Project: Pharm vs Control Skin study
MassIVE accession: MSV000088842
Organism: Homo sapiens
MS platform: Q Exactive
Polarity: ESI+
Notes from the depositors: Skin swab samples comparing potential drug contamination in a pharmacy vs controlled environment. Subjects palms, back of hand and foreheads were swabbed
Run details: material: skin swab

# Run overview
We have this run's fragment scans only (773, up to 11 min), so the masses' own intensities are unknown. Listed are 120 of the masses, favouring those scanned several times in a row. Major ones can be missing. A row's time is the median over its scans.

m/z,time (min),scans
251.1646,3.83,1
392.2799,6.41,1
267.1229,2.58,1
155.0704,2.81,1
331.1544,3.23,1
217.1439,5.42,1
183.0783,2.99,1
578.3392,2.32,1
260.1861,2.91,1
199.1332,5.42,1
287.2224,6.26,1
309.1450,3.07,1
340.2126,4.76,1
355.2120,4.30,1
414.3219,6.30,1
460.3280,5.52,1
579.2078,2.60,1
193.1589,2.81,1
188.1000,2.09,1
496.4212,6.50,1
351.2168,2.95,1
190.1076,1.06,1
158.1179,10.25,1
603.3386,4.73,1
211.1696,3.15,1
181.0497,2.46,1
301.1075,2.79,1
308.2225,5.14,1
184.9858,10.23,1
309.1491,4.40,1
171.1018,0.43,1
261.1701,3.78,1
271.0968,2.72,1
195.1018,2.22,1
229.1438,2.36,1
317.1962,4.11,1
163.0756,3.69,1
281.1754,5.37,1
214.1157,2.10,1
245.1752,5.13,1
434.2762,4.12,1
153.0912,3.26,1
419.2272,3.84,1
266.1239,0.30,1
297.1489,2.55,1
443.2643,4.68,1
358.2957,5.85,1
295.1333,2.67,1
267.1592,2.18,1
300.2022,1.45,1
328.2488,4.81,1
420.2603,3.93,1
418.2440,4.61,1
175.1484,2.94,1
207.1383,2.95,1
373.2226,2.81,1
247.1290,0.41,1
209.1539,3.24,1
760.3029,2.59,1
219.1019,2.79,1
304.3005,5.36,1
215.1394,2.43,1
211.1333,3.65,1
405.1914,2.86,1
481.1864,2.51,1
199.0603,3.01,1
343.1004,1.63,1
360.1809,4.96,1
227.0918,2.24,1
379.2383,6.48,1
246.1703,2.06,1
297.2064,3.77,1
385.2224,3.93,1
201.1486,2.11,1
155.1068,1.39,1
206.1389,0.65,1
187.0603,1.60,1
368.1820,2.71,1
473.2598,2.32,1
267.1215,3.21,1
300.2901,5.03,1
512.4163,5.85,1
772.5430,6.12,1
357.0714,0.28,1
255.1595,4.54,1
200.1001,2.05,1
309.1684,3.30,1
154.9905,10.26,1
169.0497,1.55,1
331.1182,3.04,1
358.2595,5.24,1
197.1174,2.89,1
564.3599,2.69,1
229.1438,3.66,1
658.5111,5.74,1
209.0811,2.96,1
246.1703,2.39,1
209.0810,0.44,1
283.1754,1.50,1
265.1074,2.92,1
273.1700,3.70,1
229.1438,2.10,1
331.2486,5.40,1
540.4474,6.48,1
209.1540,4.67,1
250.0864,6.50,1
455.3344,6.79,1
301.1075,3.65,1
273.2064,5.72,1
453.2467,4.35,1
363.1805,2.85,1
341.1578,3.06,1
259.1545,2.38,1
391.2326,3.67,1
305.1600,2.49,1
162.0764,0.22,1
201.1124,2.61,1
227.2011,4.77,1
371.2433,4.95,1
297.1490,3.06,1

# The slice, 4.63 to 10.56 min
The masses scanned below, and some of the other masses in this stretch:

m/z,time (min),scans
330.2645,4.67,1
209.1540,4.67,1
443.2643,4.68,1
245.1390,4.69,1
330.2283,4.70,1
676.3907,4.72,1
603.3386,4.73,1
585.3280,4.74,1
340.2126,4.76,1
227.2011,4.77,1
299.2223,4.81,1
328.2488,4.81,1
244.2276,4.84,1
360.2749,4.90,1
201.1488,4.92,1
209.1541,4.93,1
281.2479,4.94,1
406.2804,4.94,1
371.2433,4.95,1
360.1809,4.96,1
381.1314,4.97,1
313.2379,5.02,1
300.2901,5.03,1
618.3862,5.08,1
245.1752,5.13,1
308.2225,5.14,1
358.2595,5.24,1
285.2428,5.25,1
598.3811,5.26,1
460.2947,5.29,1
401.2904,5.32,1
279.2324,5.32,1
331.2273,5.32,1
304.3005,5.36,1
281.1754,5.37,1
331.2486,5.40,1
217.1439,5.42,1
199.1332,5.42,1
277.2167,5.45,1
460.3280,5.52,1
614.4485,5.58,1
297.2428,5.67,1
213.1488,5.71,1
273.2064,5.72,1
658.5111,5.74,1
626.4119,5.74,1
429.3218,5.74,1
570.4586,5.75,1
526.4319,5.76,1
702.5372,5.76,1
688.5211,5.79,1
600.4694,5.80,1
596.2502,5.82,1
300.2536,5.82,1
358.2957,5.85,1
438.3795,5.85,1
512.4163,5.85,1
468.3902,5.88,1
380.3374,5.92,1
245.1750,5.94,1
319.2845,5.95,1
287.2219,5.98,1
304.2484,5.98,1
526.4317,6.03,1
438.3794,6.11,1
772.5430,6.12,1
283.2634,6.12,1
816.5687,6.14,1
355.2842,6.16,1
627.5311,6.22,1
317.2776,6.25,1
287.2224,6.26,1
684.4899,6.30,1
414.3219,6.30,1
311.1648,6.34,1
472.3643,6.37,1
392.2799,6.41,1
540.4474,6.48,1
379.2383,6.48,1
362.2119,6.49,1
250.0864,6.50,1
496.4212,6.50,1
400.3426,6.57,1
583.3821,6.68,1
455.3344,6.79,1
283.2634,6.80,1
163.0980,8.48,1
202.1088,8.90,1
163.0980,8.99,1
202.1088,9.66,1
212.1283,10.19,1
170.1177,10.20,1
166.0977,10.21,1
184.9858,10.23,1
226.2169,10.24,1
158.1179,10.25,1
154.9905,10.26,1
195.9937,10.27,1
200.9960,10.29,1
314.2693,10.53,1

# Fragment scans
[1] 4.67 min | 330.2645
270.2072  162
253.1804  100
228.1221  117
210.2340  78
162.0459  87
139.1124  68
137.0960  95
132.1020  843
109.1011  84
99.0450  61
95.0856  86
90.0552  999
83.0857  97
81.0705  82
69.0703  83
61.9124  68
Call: C18H36NO4+; most likely C18H35NO4 as [M+H]+. No structure assigned. Estimated probability 0.82.
Peak assignments:
m/z 69.0703 C5H9+
m/z 81.0705 C6H9+
m/z 83.0857 C6H11+
m/z 90.0552 C3H8NO2+
m/z 95.0856 C7H11+
m/z 99.0450 C5H7O2+
m/z 109.1011 C8H13+
m/z 132.1020 C6H14NO2+
m/z 137.0960 C9H13O+
m/z 139.1124 C9H15O+
m/z 253.1804 C15H25O3+
m/z 270.2072 C15H28NO3+

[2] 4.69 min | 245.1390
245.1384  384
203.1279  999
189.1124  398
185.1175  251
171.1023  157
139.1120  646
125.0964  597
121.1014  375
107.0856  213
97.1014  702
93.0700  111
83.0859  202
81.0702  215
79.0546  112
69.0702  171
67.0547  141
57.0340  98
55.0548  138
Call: The ion is C12H21O5+. This ion alone may not settle the call. Estimated probability 0.97.
Peak assignments:
m/z 55.0548 C4H7+
m/z 57.0340 C3H5O+
m/z 67.0547 C5H7+
m/z 69.0702 C5H9+
m/z 79.0546 C6H7+
m/z 81.0702 C6H9+
m/z 83.0859 C6H11+
m/z 93.0700 C7H9+
m/z 97.1014 C7H13+
m/z 107.0856 C8H11+
m/z 121.1014 C9H13+
m/z 125.0964 C8H13O+
m/z 139.1120 C9H15O+
m/z 171.1023 C9H15O3+
m/z 185.1175 C10H17O3+
m/z 189.1124 C9H17O4+
m/z 203.1279 C10H19O4+
m/z 245.1384 precursor

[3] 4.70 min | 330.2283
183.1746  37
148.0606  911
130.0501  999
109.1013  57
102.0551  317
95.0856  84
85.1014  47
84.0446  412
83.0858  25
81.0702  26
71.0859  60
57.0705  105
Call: Putatively glutamate dodecanoic acid (C17H31NO5, [M+H]+): CCCCCCCCCCCC(=O)NC(CCC(=O)O)C(=O)O Branching and double-bond position are not determined by this spectrum.
Peak assignments:
m/z 57.0705 C4H9+
m/z 71.0859 C5H11+
m/z 81.0702 C6H9+
m/z 83.0858 C6H11+
m/z 84.0446 C4H6NO+
m/z 85.1014 C6H13+
m/z 95.0856 C7H11+
m/z 102.0551 C4H8NO2+
m/z 109.1013 C8H13+
m/z 130.0501 C5H8NO3+
m/z 148.0606 C5H10NO4+
m/z 183.1746 C12H23O+

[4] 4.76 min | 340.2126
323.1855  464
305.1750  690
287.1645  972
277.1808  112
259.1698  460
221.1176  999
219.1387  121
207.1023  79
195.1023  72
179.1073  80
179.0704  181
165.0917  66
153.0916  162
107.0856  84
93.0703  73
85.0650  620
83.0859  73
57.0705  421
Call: C18H30NO5+; most likely C18H26O5 as [M+NH4]+. No structure assigned. Estimated probability 0.99.
Peak assignments:
m/z 57.0705 C4H9+
m/z 83.0859 C6H11+
m/z 85.0650 C5H9O+
m/z 93.0703 C7H9+
m/z 107.0856 C8H11+
m/z 153.0916 C9H13O2+
m/z 165.0917 C10H13O2+
m/z 179.0704 C10H11O3+
m/z 179.1073 C11H15O2+
m/z 195.1023 C11H15O3+
m/z 207.1023 C12H15O3+
m/z 219.1387 C14H19O2+
m/z 221.1176 C13H17O3+
m/z 259.1698 C17H23O2+
m/z 277.1808 C17H25O3+
m/z 287.1645 C18H23O3+
m/z 305.1750 C18H25O4+
m/z 323.1855 C18H27O5+

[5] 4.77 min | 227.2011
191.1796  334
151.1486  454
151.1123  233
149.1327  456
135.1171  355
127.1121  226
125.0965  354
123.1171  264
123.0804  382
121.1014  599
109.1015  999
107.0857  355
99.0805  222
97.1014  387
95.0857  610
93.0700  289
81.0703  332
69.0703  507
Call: C14H27O2+; most likely C14H26O2 as [M+H]+. No structure assigned. Estimated probability 0.92.
Peak assignments:
m/z 69.0703 C5H9+
m/z 81.0703 C6H9+
m/z 93.0700 C7H9+
m/z 95.0857 C7H11+
m/z 97.1014 C7H13+
m/z 99.0805 C6H11O+
m/z 107.0857 C8H11+
m/z 109.1015 C8H13+
m/z 121.1014 C9H13+
m/z 123.0804 C8H11O+
m/z 123.1171 C9H15+
m/z 125.0965 C8H13O+
m/z 127.1121 C8H15O+
m/z 149.1327 C11H17+
m/z 151.1486 C11H19+
m/z 191.1796 C14H23+

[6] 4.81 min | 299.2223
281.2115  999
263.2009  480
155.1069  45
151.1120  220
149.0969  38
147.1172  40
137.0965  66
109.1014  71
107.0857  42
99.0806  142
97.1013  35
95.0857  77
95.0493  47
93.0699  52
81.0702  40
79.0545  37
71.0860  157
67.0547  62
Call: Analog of FA 18:2;O; mass difference +1.9793, +O -CH2. Formula C17H30O4, [M+H]+. The formula is firmer than the structure.
Peak assignments:
m/z 79.0545 C6H7+
m/z 81.0702 C6H9+
m/z 93.0699 C7H9+
m/z 95.0493 C6H7O+
m/z 95.0857 C7H11+
m/z 97.1013 C7H13+
m/z 99.0806 C6H11O+
m/z 107.0857 C8H11+
m/z 109.1014 C8H13+
m/z 137.0965 C9H13O+
m/z 147.1172 C11H15+
m/z 149.0969 C10H13O+
m/z 151.1120 C10H15O+
m/z 155.1069 C9H15O2+
m/z 263.2009 C17H27O2+
m/z 281.2115 C17H29O3+

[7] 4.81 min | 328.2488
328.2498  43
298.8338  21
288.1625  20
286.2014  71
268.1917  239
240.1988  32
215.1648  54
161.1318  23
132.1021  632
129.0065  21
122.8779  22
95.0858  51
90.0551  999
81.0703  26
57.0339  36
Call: C18H34NO4+; most likely C18H33NO4 as [M+H]+. No structure assigned. Estimated probability 0.79. Likely class: Carboxylic acids and derivatives.
Peak assignments:
m/z 90.0551 C3H8NO2+
m/z 95.0858 C7H11+
m/z 132.1021 C6H14NO2+
m/z 215.1648 C12H23O3+
m/z 268.1917 C15H26NO3+
m/z 286.2014 C15H28NO4+
m/z 328.2498 precursor

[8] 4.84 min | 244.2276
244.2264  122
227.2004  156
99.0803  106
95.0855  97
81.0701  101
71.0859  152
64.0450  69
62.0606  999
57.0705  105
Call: C14H29NO2, seen as [M+H]+. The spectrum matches N-lauroylethanolamine, CCCCCCCCCCCC(=O)NCCO (MSI level 2). The spectrum does not place double bonds or branches. Class: Organic nitrogen compounds > Organonitrogen compounds.
Peak assignments:
m/z 57.0705 C4H9+
m/z 62.0606 C2H8NO+
m/z 71.0859 C5H11+
m/z 81.0701 C6H9+
m/z 95.0855 C7H11+
m/z 227.2004 C14H27O2+
m/z 244.2264 precursor

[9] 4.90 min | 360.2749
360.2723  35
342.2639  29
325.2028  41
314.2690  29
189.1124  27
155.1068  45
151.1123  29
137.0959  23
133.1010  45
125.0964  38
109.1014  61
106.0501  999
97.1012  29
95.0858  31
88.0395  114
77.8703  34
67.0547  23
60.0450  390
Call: C19H38NO5+; most likely C19H37NO5 as [M+H]+. No structure assigned. Estimated probability 0.99. Likely class: Carboxylic acids and derivatives.
Ranked candidates for C19H37NO5 [M+H]+:
0.10 O=C(CCCCCCCCCCCCCCCO)NC(CO)C(=O)O (in silico)
0.04 3-hydroxyhexadecanoyl serine, CCCCCCCCCCCCCC(O)CC(=O)NC(CO)C(=O)O (in silico)
0.86 something else
Peak assignments:
m/z 60.0450 C2H6NO+
m/z 88.0395 C3H6NO2+
m/z 106.0501 C3H8NO3+
m/z 109.1014 C8H13+
m/z 133.1010 C10H13+
m/z 155.1068 C9H15O2+
m/z 360.2723 precursor

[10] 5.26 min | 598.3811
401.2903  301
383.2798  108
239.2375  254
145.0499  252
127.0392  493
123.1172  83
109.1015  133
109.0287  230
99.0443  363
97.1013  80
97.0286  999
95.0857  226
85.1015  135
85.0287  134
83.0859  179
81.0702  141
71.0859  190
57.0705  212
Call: C28H56NO12+; most likely C28H52O12 as [M+NH4]+. No structure assigned. Estimated probability 0.99.
Peak assignments:
m/z 57.0705 C4H9+
m/z 71.0859 C5H11+
m/z 81.0702 C6H9+
m/z 83.0859 C6H11+
m/z 85.0287 C4H5O2+
m/z 85.1015 C6H13+
m/z 95.0857 C7H11+
m/z 97.0286 C5H5O2+
m/z 97.1013 C7H13+
m/z 99.0443 C5H7O2+
m/z 109.0287 C6H5O2+
m/z 109.1015 C8H13+
m/z 123.1172 C9H15+
m/z 127.0392 C6H7O3+
m/z 145.0499 C6H9O4+
m/z 239.2375 C16H31O+
m/z 401.2903 C22H41O6+

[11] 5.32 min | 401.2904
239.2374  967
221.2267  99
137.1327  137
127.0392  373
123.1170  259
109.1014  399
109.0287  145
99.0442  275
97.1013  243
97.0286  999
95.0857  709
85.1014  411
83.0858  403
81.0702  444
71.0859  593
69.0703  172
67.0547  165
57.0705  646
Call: The ion is C22H41O6+. Estimated probability 1.00.
Peak assignments:
m/z 57.0705 C4H9+
m/z 67.0547 C5H7+
m/z 69.0703 C5H9+
m/z 71.0859 C5H11+
m/z 81.0702 C6H9+
m/z 83.0858 C6H11+
m/z 85.1014 C6H13+
m/z 95.0857 C7H11+
m/z 97.0286 C5H5O2+
m/z 97.1013 C7H13+
m/z 99.0442 C5H7O2+
m/z 109.0287 C6H5O2+
m/z 109.1014 C8H13+
m/z 123.1170 C9H15+
m/z 127.0392 C6H7O3+
m/z 137.1327 C10H17+
m/z 221.2267 C16H29+
m/z 239.2374 C16H31O+

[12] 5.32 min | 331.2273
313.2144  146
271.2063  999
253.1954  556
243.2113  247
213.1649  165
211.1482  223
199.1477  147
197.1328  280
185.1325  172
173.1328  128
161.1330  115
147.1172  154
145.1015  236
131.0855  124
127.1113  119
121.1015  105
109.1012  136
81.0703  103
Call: The ion is C21H31O3+. Estimated probability 1.00.
Peak assignments:
m/z 81.0703 C6H9+
m/z 109.1012 C8H13+
m/z 121.1015 C9H13+
m/z 127.1113 C8H15O+
m/z 131.0855 C10H11+
m/z 145.1015 C11H13+
m/z 147.1172 C11H15+
m/z 161.1330 C12H17+
m/z 173.1328 C13H17+
m/z 185.1325 C14H17+
m/z 197.1328 C15H17+
m/z 199.1477 C15H19+
m/z 211.1482 C16H19+
m/z 213.1649 C16H21+
m/z 243.2113 C18H27+
m/z 253.1954 C19H25+
m/z 271.2063 C19H27O+

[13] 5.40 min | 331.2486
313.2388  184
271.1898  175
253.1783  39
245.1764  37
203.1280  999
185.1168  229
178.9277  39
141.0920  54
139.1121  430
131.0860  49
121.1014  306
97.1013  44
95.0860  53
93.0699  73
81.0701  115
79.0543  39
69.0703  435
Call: C18H35O5+; most likely C18H34O5 as [M+H]+. No structure assigned. Estimated probability 0.99. Likely class: Fatty Acyls.
Peak assignments:
m/z 69.0703 C5H9+
m/z 81.0701 C6H9+
m/z 93.0699 C7H9+
m/z 95.0860 C7H11+
m/z 97.1013 C7H13+
m/z 121.1014 C9H13+
m/z 131.0860 C10H11+
m/z 139.1121 C9H15O+
m/z 141.0920 C8H13O2+
m/z 185.1168 C10H17O3+
m/z 203.1280 C10H19O4+
m/z 271.1898 C15H27O4+
m/z 313.2388 C18H33O4+

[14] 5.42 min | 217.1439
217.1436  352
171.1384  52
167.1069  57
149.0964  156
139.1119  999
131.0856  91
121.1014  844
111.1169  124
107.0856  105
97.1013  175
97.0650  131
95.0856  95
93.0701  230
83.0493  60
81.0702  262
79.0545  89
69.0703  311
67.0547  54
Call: Neutral formula C11H20O4 ([M+H]+); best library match 10-Methoxy-10-oxodecanoic acid, SMILES COC(=O)CCCCCCCCC(=O)O. Class: Organic acids and derivatives > Hydroxy acids and derivatives.
Peak assignments:
m/z 67.0547 C5H7+
m/z 69.0703 C5H9+
m/z 79.0545 C6H7+
m/z 81.0702 C6H9+
m/z 83.0493 C5H7O+
m/z 93.0701 C7H9+
m/z 95.0856 C7H11+
m/z 97.0650 C6H9O+
m/z 97.1013 C7H13+
m/z 107.0856 C8H11+
m/z 111.1169 C8H15+
m/z 121.1014 C9H13+
m/z 131.0856 C10H11+
m/z 139.1119 C9H15O+
m/z 149.0964 C10H13O+
m/z 167.1069 C10H15O2+
m/z 171.1384 C10H19O2+
m/z 217.1436 precursor

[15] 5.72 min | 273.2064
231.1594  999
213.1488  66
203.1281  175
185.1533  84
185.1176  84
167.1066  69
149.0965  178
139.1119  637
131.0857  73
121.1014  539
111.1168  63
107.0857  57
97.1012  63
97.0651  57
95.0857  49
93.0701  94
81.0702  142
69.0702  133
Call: C15H29O4+; most likely C15H28O4 as [M+H]+. No structure assigned. Estimated probability 0.93. Likely class: Fatty Acyls.
Ranked candidates for C15H28O4 [M+H]+:
0.48 10-O-butyl 1-O-methyl decanedioate, CCCCOC(=O)CCCCCCCCC(=O)OC
0.52 something else
Peak assignments:
m/z 69.0702 C5H9+
m/z 81.0702 C6H9+
m/z 93.0701 C7H9+
m/z 95.0857 C7H11+
m/z 97.0651 C6H9O+
m/z 97.1012 C7H13+
m/z 107.0857 C8H11+
m/z 111.1168 C8H15+
m/z 121.1014 C9H13+
m/z 131.0857 C10H11+
m/z 139.1119 C9H15O+
m/z 149.0965 C10H13O+
m/z 185.1176 C10H17O3+
m/z 185.1533 C11H21O2+
m/z 203.1281 C10H19O4+
m/z 213.1488 C12H21O3+
m/z 231.1594 C12H23O4+

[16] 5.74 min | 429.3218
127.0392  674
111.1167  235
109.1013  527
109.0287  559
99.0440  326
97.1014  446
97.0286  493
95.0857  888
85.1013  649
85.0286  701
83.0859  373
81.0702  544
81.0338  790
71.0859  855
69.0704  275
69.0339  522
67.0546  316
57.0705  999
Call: The ion is C24H45O6+. Estimated probability 0.99.
Peak assignments:
m/z 57.0705 C4H9+
m/z 67.0546 C5H7+
m/z 69.0339 C4H5O+
m/z 69.0704 C5H9+
m/z 71.0859 C5H11+
m/z 81.0338 C5H5O+
m/z 81.0702 C6H9+
m/z 83.0859 C6H11+
m/z 85.0286 C4H5O2+
m/z 85.1013 C6H13+
m/z 95.0857 C7H11+
m/z 97.0286 C5H5O2+
m/z 97.1014 C7H13+
m/z 99.0440 C5H7O2+
m/z 109.0287 C6H5O2+
m/z 109.1013 C8H13+
m/z 111.1167 C8H15+
m/z 127.0392 C6H7O3+

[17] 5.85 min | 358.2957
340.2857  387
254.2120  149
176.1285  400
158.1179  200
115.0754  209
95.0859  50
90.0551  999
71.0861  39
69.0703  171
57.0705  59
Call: The ion is C20H40NO4+. Estimated probability 0.98. Likely class: Carboxylic acids and derivatives.
Peak assignments:
m/z 57.0705 C4H9+
m/z 69.0703 C5H9+
m/z 90.0551 C3H8NO2+
m/z 95.0859 C7H11+
m/z 115.0754 C6H11O2+
m/z 158.1179 C8H16NO2+
m/z 176.1285 C8H18NO3+
m/z 254.2120 C15H28NO2+
m/z 340.2857 C20H38NO3+

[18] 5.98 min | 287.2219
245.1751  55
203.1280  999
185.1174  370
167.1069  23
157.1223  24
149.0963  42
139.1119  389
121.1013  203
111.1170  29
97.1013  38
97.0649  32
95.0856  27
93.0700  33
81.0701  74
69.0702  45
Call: C16H31O4+; most likely C16H30O4 as [M+H]+. No structure assigned. Estimated probability 0.99. Likely class: Fatty Acyls.
Peak assignments:
m/z 69.0702 C5H9+
m/z 81.0701 C6H9+
m/z 121.1013 C9H13+
m/z 139.1119 C9H15O+
m/z 149.0963 C10H13O+
m/z 185.1174 C10H17O3+
m/z 203.1280 C10H19O4+
m/z 245.1751 C13H25O4+

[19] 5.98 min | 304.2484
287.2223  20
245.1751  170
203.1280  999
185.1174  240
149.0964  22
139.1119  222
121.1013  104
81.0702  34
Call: Elutes with scan 18, and together they fit one molecule, C16H30O4, as [M+H]+ there and [M+NH4]+ here. [M+NH4]+ of C16H30O4, probably Diisopropyl sebacate, CC(C)OC(=O)CCCCCCCCC(=O)OC(C)C. Estimated probability 0.78. Likely class: Fatty Acyls.
Ranked candidates for C16H30O4 [M+NH4]+:
0.78 Diisopropyl sebacate, CC(C)OC(=O)CCCCCCCCC(=O)OC(C)C
0.22 something else
Peak assignments:
m/z 121.1013 C9H13+
m/z 139.1119 C9H15O+
m/z 203.1280 C10H19O4+
m/z 245.1751 C13H25O4+

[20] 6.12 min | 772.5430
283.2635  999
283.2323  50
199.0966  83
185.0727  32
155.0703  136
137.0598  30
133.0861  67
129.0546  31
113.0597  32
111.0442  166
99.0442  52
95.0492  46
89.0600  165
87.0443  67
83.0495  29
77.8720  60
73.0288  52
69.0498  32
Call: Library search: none. Formula: undetermined. Low-mass fragments fit 155.0703 C8H11O3+, 133.0861 C6H13O3+, 111.0442 C6H7O2+, 99.0442 C5H7O2+, 89.0600 C4H9O2+, 87.0443 C4H7O2+, 73.0288 C3H5O2+. Commonly read as 89.0600 (polyethylene glycol unit), though other structures fit.

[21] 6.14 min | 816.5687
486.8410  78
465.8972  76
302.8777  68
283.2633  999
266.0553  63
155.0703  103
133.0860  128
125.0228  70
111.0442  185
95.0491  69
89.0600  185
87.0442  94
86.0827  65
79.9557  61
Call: Best ion formula, uncertain: C40H82NO15+. This spectrum alone may not be enough to confirm it. Estimated probability 0.69.
Ranked candidates for C40H78O15 [M+NH4]+:
0.27 CCCCCCCC(=O)OCCOCCOCCOCCOCCOCCOCCOCCOCCOCCOCCOCCOC(=O)CCCCCCC
0.07 CCCCCCCCCC(=O)OCCOCCOCCOCCOCCOCCOCCOCCOCCOCCOCCOCCOC(=O)CCCCC
0.07 CCCCC(CC)C(=O)OCCOCCOCCOCCOCCOCCOCCOCCOCCOCCOCCOCCOC(=O)C(CC)CCCC
0.06 CCCCCCCC(=O)OCCOCCOCCOCCOCCOCCOCCOCCOCCOCCOCCOCCOC(=O)C(CC)CCCC
0.53 something else
Peak assignments:
m/z 87.0442 C4H7O2+
m/z 89.0600 C4H9O2+
m/z 95.0491 C6H7O+
m/z 111.0442 C6H7O2+
m/z 125.0228 C6H5O3+
m/z 133.0860 C6H13O3+
m/z 155.0703 C8H11O3+
m/z 283.2633 C18H35O2+

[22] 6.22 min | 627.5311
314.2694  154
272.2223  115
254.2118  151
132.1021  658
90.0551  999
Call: The ion is C36H71N2O6+. Estimated probability 0.98. Likely class: Carboxylic acids and derivatives.
Peak assignments:
m/z 90.0551 C3H8NO2+
m/z 132.1021 C6H14NO2+
m/z 254.2118 C15H28NO2+
m/z 272.2223 C15H30NO3+
m/z 314.2694 C18H36NO3+

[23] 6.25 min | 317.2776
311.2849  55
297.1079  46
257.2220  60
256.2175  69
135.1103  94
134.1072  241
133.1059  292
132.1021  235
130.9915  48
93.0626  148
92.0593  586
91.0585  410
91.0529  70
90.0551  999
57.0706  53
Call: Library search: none. Formula: undetermined. Low-mass fragments fit 90.0551 C3H8NO2+.

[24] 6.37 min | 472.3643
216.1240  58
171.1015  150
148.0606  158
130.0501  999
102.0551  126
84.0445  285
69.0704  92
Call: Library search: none. Formula: undetermined. Low-mass fragments fit 171.1015 C9H15O3+, 148.0606 C5H10NO4+, 130.0501 C5H8NO3+, 102.0551 C4H8NO2+, 84.0445 C4H6NO+, 69.0704 C5H9+. Commonly read as 84.0445 (glutamate or glutamine fragment), though other structures fit.

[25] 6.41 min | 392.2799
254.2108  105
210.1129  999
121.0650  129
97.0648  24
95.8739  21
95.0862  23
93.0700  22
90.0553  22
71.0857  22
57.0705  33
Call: C23H38NO4+; most likely C23H37NO4 as [M+H]+. No structure assigned. Estimated probability 0.70.
Peak assignments:
m/z 121.0650 C8H9O+
m/z 210.1129 C11H16NO3+

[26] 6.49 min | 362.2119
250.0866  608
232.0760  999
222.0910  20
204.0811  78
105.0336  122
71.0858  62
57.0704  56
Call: C24H27NO2, seen as [M+H]+. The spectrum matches Octocrylene, CCCCC(CC)COC(=O)C(C#N)=C(c1ccccc1)c1ccccc1 (MSI level 2). A positional isomer or stereoisomer could give the same spectrum. Class: Benzenoids / Benzene and substituted derivatives.
Peak assignments:
m/z 57.0704 C4H9+
m/z 71.0858 C5H11+
m/z 105.0336 C7H5O+
m/z 204.0811 C15H10N+
m/z 222.0910 C15H12NO+
m/z 232.0760 C16H10NO+
m/z 250.0866 C16H12NO2+

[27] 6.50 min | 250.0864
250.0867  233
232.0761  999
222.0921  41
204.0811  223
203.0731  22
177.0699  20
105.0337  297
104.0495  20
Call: The ion is C16H12NO2+. Estimated probability 1.00.
Peak assignments:
m/z 105.0337 C7H5O+
m/z 204.0811 C15H10N+
m/z 222.0921 C15H12NO+
m/z 232.0761 C16H10NO+
m/z 250.0867 precursor

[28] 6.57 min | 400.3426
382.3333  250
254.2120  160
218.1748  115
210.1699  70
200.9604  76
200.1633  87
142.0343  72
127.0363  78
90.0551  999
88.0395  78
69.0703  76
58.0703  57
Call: The ion is C23H46NO4+. Estimated probability 0.99. Likely class: Carboxylic acids and derivatives.
Peak assignments:
m/z 69.0703 C5H9+
m/z 88.0395 C3H6NO2+
m/z 90.0551 C3H8NO2+
m/z 218.1748 C11H24NO3+
m/z 254.2120 C15H28NO2+
m/z 382.3333 C23H44NO3+

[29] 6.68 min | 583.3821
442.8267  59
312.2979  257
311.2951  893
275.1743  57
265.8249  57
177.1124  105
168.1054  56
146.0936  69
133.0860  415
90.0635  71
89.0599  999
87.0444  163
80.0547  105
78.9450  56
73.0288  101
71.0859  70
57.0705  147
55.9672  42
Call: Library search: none. Ranked ion formulas (unconfirmed): C30H56NaO9+, score 0.31. Low-mass fragments fit 133.0860 C6H13O3+, 89.0599 C4H9O2+, 87.0444 C4H7O2+, 73.0288 C3H5O2+, 71.0859 C5H11+. Commonly read as 133.0860 (polyethylene glycol unit), 89.0599 (polyethylene glycol unit), though other structures fit.

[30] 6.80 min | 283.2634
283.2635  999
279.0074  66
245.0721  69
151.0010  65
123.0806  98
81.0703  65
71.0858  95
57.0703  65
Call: Best ion formula, uncertain: C18H35O2+. Estimated probability 0.77.
Peak assignments:
m/z 57.0703 C4H9+
m/z 71.0858 C5H11+
m/z 81.0703 C6H9+
m/z 123.0806 C8H11O+
m/z 283.2635 precursor

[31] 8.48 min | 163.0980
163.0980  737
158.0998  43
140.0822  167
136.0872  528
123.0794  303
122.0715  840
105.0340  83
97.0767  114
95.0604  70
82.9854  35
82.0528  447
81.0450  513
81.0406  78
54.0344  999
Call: The ion is C8H11N4+. Estimated probability 1.00.
Peak assignments:
m/z 54.0344 C3H4N+
m/z 81.0450 C4H5N2+
m/z 95.0604 C5H7N2+
m/z 97.0767 C5H9N2+
m/z 122.0715 C6H8N3+
m/z 123.0794 C6H9N3+•
m/z 136.0872 C7H10N3+
m/z 163.0980 precursor

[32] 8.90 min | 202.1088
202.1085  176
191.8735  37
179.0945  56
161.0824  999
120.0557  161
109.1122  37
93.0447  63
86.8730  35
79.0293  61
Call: The ion is C10H12N5+. Estimated probability 1.00.
Peak assignments:
m/z 79.0293 C4H3N2+
m/z 93.0447 C5H5N2+
m/z 120.0557 C6H6N3+
m/z 161.0824 C8H9N4+
m/z 202.1085 precursor

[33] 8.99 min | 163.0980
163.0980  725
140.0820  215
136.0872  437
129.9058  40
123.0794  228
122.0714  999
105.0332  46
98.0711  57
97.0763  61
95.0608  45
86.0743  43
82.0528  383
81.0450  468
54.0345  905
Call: The ion is C8H11N4+. Estimated probability 1.00.
Peak assignments:
m/z 54.0345 C3H4N+
m/z 81.0450 C4H5N2+
m/z 95.0608 C5H7N2+
m/z 97.0763 C5H9N2+
m/z 98.0711 C4H8N3+
m/z 122.0714 C6H8N3+
m/z 123.0794 C6H9N3+•
m/z 136.0872 C7H10N3+
m/z 163.0980 precursor

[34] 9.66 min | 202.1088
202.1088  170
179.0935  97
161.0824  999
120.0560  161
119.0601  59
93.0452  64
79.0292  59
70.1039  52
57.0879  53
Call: The ion is C10H12N5+. Estimated probability 1.00.
Peak assignments:
m/z 79.0292 C4H3N2+
m/z 93.0452 C5H5N2+
m/z 119.0601 C7H7N2+
m/z 120.0560 C6H6N3+
m/z 161.0824 C8H9N4+
m/z 202.1088 precursor

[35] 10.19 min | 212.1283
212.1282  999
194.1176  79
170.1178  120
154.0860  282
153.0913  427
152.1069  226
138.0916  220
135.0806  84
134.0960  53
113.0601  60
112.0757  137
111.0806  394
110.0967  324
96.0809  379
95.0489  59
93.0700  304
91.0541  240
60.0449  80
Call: The ion is C11H18NO3+. Estimated probability 0.99.
Peak assignments:
m/z 60.0449 C2H6NO+
m/z 91.0541 C7H7+
m/z 93.0700 C7H9+
m/z 95.0489 C6H7O+
m/z 96.0809 C6H10N+
m/z 110.0967 C7H12N+
m/z 111.0806 C7H11O+
m/z 112.0757 C6H10NO+
m/z 113.0601 C6H9O2+
m/z 134.0960 C9H12N+
m/z 135.0806 C9H11O+
m/z 138.0916 C8H12NO+
m/z 152.1069 C9H14NO+
m/z 153.0913 C9H13O2+
m/z 154.0860 C8H12NO2+
m/z 170.1178 C9H16NO2+
m/z 194.1176 C11H16NO2+
m/z 212.1282 precursor

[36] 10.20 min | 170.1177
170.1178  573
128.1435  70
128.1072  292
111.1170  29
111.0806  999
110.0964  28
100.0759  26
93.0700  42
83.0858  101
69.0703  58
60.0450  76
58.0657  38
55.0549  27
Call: The ion is C9H16NO2+. Estimated probability 1.00.
Peak assignments:
m/z 60.0450 C2H6NO+
m/z 69.0703 C5H9+
m/z 83.0858 C6H11+
m/z 93.0700 C7H9+
m/z 111.0806 C7H11O+
m/z 128.1072 C7H14NO+
m/z 170.1178 precursor

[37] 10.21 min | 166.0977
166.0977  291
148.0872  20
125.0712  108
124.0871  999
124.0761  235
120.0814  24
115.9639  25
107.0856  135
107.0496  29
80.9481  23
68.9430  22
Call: The ion is C8H12N3O+. Estimated probability 0.99.
Peak assignments:
m/z 124.0761 C7H10NO+
m/z 124.0871 C6H10N3+
m/z 125.0712 C6H9N2O+
m/z 166.0977 precursor

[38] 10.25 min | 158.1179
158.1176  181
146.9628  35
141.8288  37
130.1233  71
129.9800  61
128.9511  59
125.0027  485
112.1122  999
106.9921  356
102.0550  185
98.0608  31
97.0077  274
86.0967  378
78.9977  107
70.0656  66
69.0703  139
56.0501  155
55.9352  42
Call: The ion is C8H16NO2+. Estimated probability 0.99. Likely class: Carboxylic acids and derivatives.
Ranked candidates for C8H15NO2 [M+H]+:
0.28 2-aminooct-5-enoic acid, CCC=CCCC(N)C(=O)O
0.04 5-propylpyrrolidine-2-carboxylic acid, CCCC1CCC(C(=O)O)N1
0.68 something else
Peak assignments:
m/z 56.0501 C3H6N+
m/z 69.0703 C5H9+
m/z 70.0656 C4H8N+
m/z 86.0967 C5H12N+
m/z 102.0550 C4H8NO2+
m/z 112.1122 C7H14N+
m/z 130.1233 C7H16NO+
m/z 158.1176 precursor

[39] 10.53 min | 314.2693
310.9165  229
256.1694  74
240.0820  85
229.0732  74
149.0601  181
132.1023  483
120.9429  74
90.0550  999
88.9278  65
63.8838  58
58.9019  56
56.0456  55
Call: C18H36NO3+; most likely C18H35NO3 as [M+H]+. No structure assigned. Estimated probability 0.89. Likely class: Carboxylic acids and derivatives. A better scan would help confirm this.
Peak assignments:
m/z 90.0550 C3H8NO2+
m/z 132.1023 C6H14NO2+

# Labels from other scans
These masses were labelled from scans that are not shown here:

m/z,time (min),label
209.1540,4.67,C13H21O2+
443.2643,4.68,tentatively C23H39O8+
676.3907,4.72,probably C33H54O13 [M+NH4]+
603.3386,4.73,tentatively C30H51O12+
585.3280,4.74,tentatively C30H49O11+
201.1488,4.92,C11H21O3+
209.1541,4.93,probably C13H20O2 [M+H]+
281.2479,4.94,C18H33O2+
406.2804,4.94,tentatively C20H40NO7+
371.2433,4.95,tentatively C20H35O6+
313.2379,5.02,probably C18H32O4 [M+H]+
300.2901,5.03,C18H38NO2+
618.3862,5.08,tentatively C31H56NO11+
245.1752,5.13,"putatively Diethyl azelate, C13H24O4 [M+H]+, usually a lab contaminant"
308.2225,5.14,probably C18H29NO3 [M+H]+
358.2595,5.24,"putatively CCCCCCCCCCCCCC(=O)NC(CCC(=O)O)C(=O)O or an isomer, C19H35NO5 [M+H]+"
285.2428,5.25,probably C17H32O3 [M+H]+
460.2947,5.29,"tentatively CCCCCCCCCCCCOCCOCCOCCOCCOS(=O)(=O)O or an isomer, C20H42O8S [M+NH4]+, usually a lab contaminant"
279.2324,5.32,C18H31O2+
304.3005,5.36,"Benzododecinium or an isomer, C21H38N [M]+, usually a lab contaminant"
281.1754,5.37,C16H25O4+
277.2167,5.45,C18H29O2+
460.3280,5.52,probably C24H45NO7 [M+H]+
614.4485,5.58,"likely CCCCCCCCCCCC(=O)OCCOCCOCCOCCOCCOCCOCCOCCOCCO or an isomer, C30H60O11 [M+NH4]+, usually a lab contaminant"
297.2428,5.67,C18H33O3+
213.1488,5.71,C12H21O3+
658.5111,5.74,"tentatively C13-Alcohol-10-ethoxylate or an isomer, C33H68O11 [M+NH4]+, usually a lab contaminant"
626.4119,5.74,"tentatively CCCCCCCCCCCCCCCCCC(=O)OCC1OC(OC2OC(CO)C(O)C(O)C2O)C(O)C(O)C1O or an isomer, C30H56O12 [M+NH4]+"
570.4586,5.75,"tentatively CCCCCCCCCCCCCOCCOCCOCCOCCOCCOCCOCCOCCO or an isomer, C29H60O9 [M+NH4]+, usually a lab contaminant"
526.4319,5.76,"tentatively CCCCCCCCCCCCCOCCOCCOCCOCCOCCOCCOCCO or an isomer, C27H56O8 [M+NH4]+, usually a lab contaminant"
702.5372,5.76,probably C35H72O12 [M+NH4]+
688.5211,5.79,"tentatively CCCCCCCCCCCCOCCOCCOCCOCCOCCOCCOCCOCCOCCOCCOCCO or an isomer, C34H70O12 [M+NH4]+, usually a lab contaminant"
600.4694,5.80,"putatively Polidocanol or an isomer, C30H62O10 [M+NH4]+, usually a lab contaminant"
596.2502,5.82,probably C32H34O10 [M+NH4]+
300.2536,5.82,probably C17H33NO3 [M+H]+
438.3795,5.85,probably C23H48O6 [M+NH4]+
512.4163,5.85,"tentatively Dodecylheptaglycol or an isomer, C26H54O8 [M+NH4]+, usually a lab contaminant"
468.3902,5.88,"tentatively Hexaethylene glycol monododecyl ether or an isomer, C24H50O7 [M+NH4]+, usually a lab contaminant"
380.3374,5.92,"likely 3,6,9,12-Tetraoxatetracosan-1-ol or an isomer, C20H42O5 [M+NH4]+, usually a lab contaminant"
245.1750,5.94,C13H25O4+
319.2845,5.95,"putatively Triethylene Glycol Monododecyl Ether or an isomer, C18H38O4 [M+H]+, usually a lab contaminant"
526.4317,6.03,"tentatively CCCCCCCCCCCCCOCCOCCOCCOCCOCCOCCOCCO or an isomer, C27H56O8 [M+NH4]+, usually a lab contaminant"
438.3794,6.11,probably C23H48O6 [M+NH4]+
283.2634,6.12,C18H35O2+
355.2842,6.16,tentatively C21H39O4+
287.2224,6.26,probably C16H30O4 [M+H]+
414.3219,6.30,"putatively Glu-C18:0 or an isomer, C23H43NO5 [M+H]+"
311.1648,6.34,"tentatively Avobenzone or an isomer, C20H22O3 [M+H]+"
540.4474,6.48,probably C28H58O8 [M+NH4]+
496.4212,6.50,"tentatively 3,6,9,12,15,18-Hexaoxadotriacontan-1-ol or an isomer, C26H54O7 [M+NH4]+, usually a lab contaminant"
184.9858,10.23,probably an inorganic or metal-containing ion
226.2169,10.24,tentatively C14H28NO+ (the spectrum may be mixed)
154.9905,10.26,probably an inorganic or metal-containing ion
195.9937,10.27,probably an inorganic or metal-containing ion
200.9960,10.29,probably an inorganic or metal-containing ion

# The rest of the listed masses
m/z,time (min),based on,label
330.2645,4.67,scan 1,probably C18H35NO4 [M+H]+
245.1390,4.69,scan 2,probably C12H21O5+
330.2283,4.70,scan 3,"putatively glutamate dodecanoic acid or an isomer, C17H31NO5 [M+H]+"
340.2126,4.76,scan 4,probably C18H26O5 [M+NH4]+
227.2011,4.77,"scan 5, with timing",probably [M+H-NH3]+ of the molecule that gives 244.2276 (putatively N-lauroylethanolamine or an isomer)
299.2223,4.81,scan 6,probably C17H30O4 [M+H]+
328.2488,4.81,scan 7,probably C18H33NO4 [M+H]+
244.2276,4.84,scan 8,"putatively N-lauroylethanolamine or an isomer, C14H29NO2 [M+H]+"
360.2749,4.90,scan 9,probably C19H37NO5 [M+H]+
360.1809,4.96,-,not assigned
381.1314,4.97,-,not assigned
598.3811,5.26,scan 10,probably C28H52O12 [M+NH4]+
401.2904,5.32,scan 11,C22H41O6+
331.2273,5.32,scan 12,C21H31O3+
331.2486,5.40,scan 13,probably C18H34O5 [M+H]+
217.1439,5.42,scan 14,"putatively 10-Methoxy-10-oxodecanoic acid, C11H20O4 [M+H]+, usually a lab contaminant"
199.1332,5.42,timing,"probably [M+H-H2O]+ of the molecule that gives 217.1439 (putatively 10-Methoxy-10-oxodecanoic acid), usually a lab contaminant"
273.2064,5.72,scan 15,probably C15H28O4 [M+H]+
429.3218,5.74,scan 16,C24H45O6+
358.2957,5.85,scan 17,C20H40NO4+
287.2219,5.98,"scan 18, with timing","probably [M+H]+ of the molecule that gives 304.2484 (likely Diisopropyl sebacate), usually a lab contaminant"
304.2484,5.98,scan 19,"likely Diisopropyl sebacate, C16H30O4 [M+NH4]+, usually a lab contaminant"
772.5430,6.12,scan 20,not assigned
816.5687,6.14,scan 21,tentatively C40H82NO15+
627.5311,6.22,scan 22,C36H71N2O6+
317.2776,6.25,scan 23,not assigned
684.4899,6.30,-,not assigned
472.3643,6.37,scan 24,not assigned
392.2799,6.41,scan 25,probably C23H37NO4 [M+H]+
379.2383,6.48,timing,"probably [M+NH4]+ of the molecule that gives 362.2119 (putatively Octocrylene), usually a lab contaminant"
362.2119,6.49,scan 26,"putatively Octocrylene, C24H27NO2 [M+H]+, usually a lab contaminant"
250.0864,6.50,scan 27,C16H12NO2+
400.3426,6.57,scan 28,C23H46NO4+
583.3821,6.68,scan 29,not assigned
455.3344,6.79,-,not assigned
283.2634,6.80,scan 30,tentatively C18H35O2+
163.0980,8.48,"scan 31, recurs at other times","C8H11N4+ (perhaps background, or a peak's tail)"
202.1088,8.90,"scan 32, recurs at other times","C10H12N5+ (perhaps background, or a peak's tail)"
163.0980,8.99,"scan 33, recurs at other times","C8H11N4+ (perhaps background, or a peak's tail)"
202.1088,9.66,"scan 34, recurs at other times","C10H12N5+ (perhaps background, or a peak's tail)"
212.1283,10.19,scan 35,C11H18NO3+
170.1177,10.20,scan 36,C9H16NO2+
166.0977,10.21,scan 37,C8H12N3O+
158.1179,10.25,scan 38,C8H16NO2+
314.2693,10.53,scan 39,probably C18H35NO3 [M+H]+

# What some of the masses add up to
- At 4.84 min, 2 masses probably come from one molecule, putatively N-lauroylethanolamine or an isomer (C14H29NO2): 244.2276 [M+H]+ and 227.2011 [M+H-NH3]+.
- At 5.42 min, 2 masses probably come from one molecule, putatively 10-Methoxy-10-oxodecanoic acid (C11H20O4), usually a lab contaminant: 217.1439 [M+H]+ and 199.1332 [M+H-H2O]+.
- At 5.98 min, 2 masses probably come from one molecule, likely Diisopropyl sebacate (C16H30O4), usually a lab contaminant: 304.2484 [M+NH4]+ and 287.2219 [M+H]+.
- At 6.49 min, 2 masses probably come from one molecule, putatively Octocrylene (C24H27NO2), usually a lab contaminant: 362.2119 [M+H]+ and 379.2383 [M+NH4]+.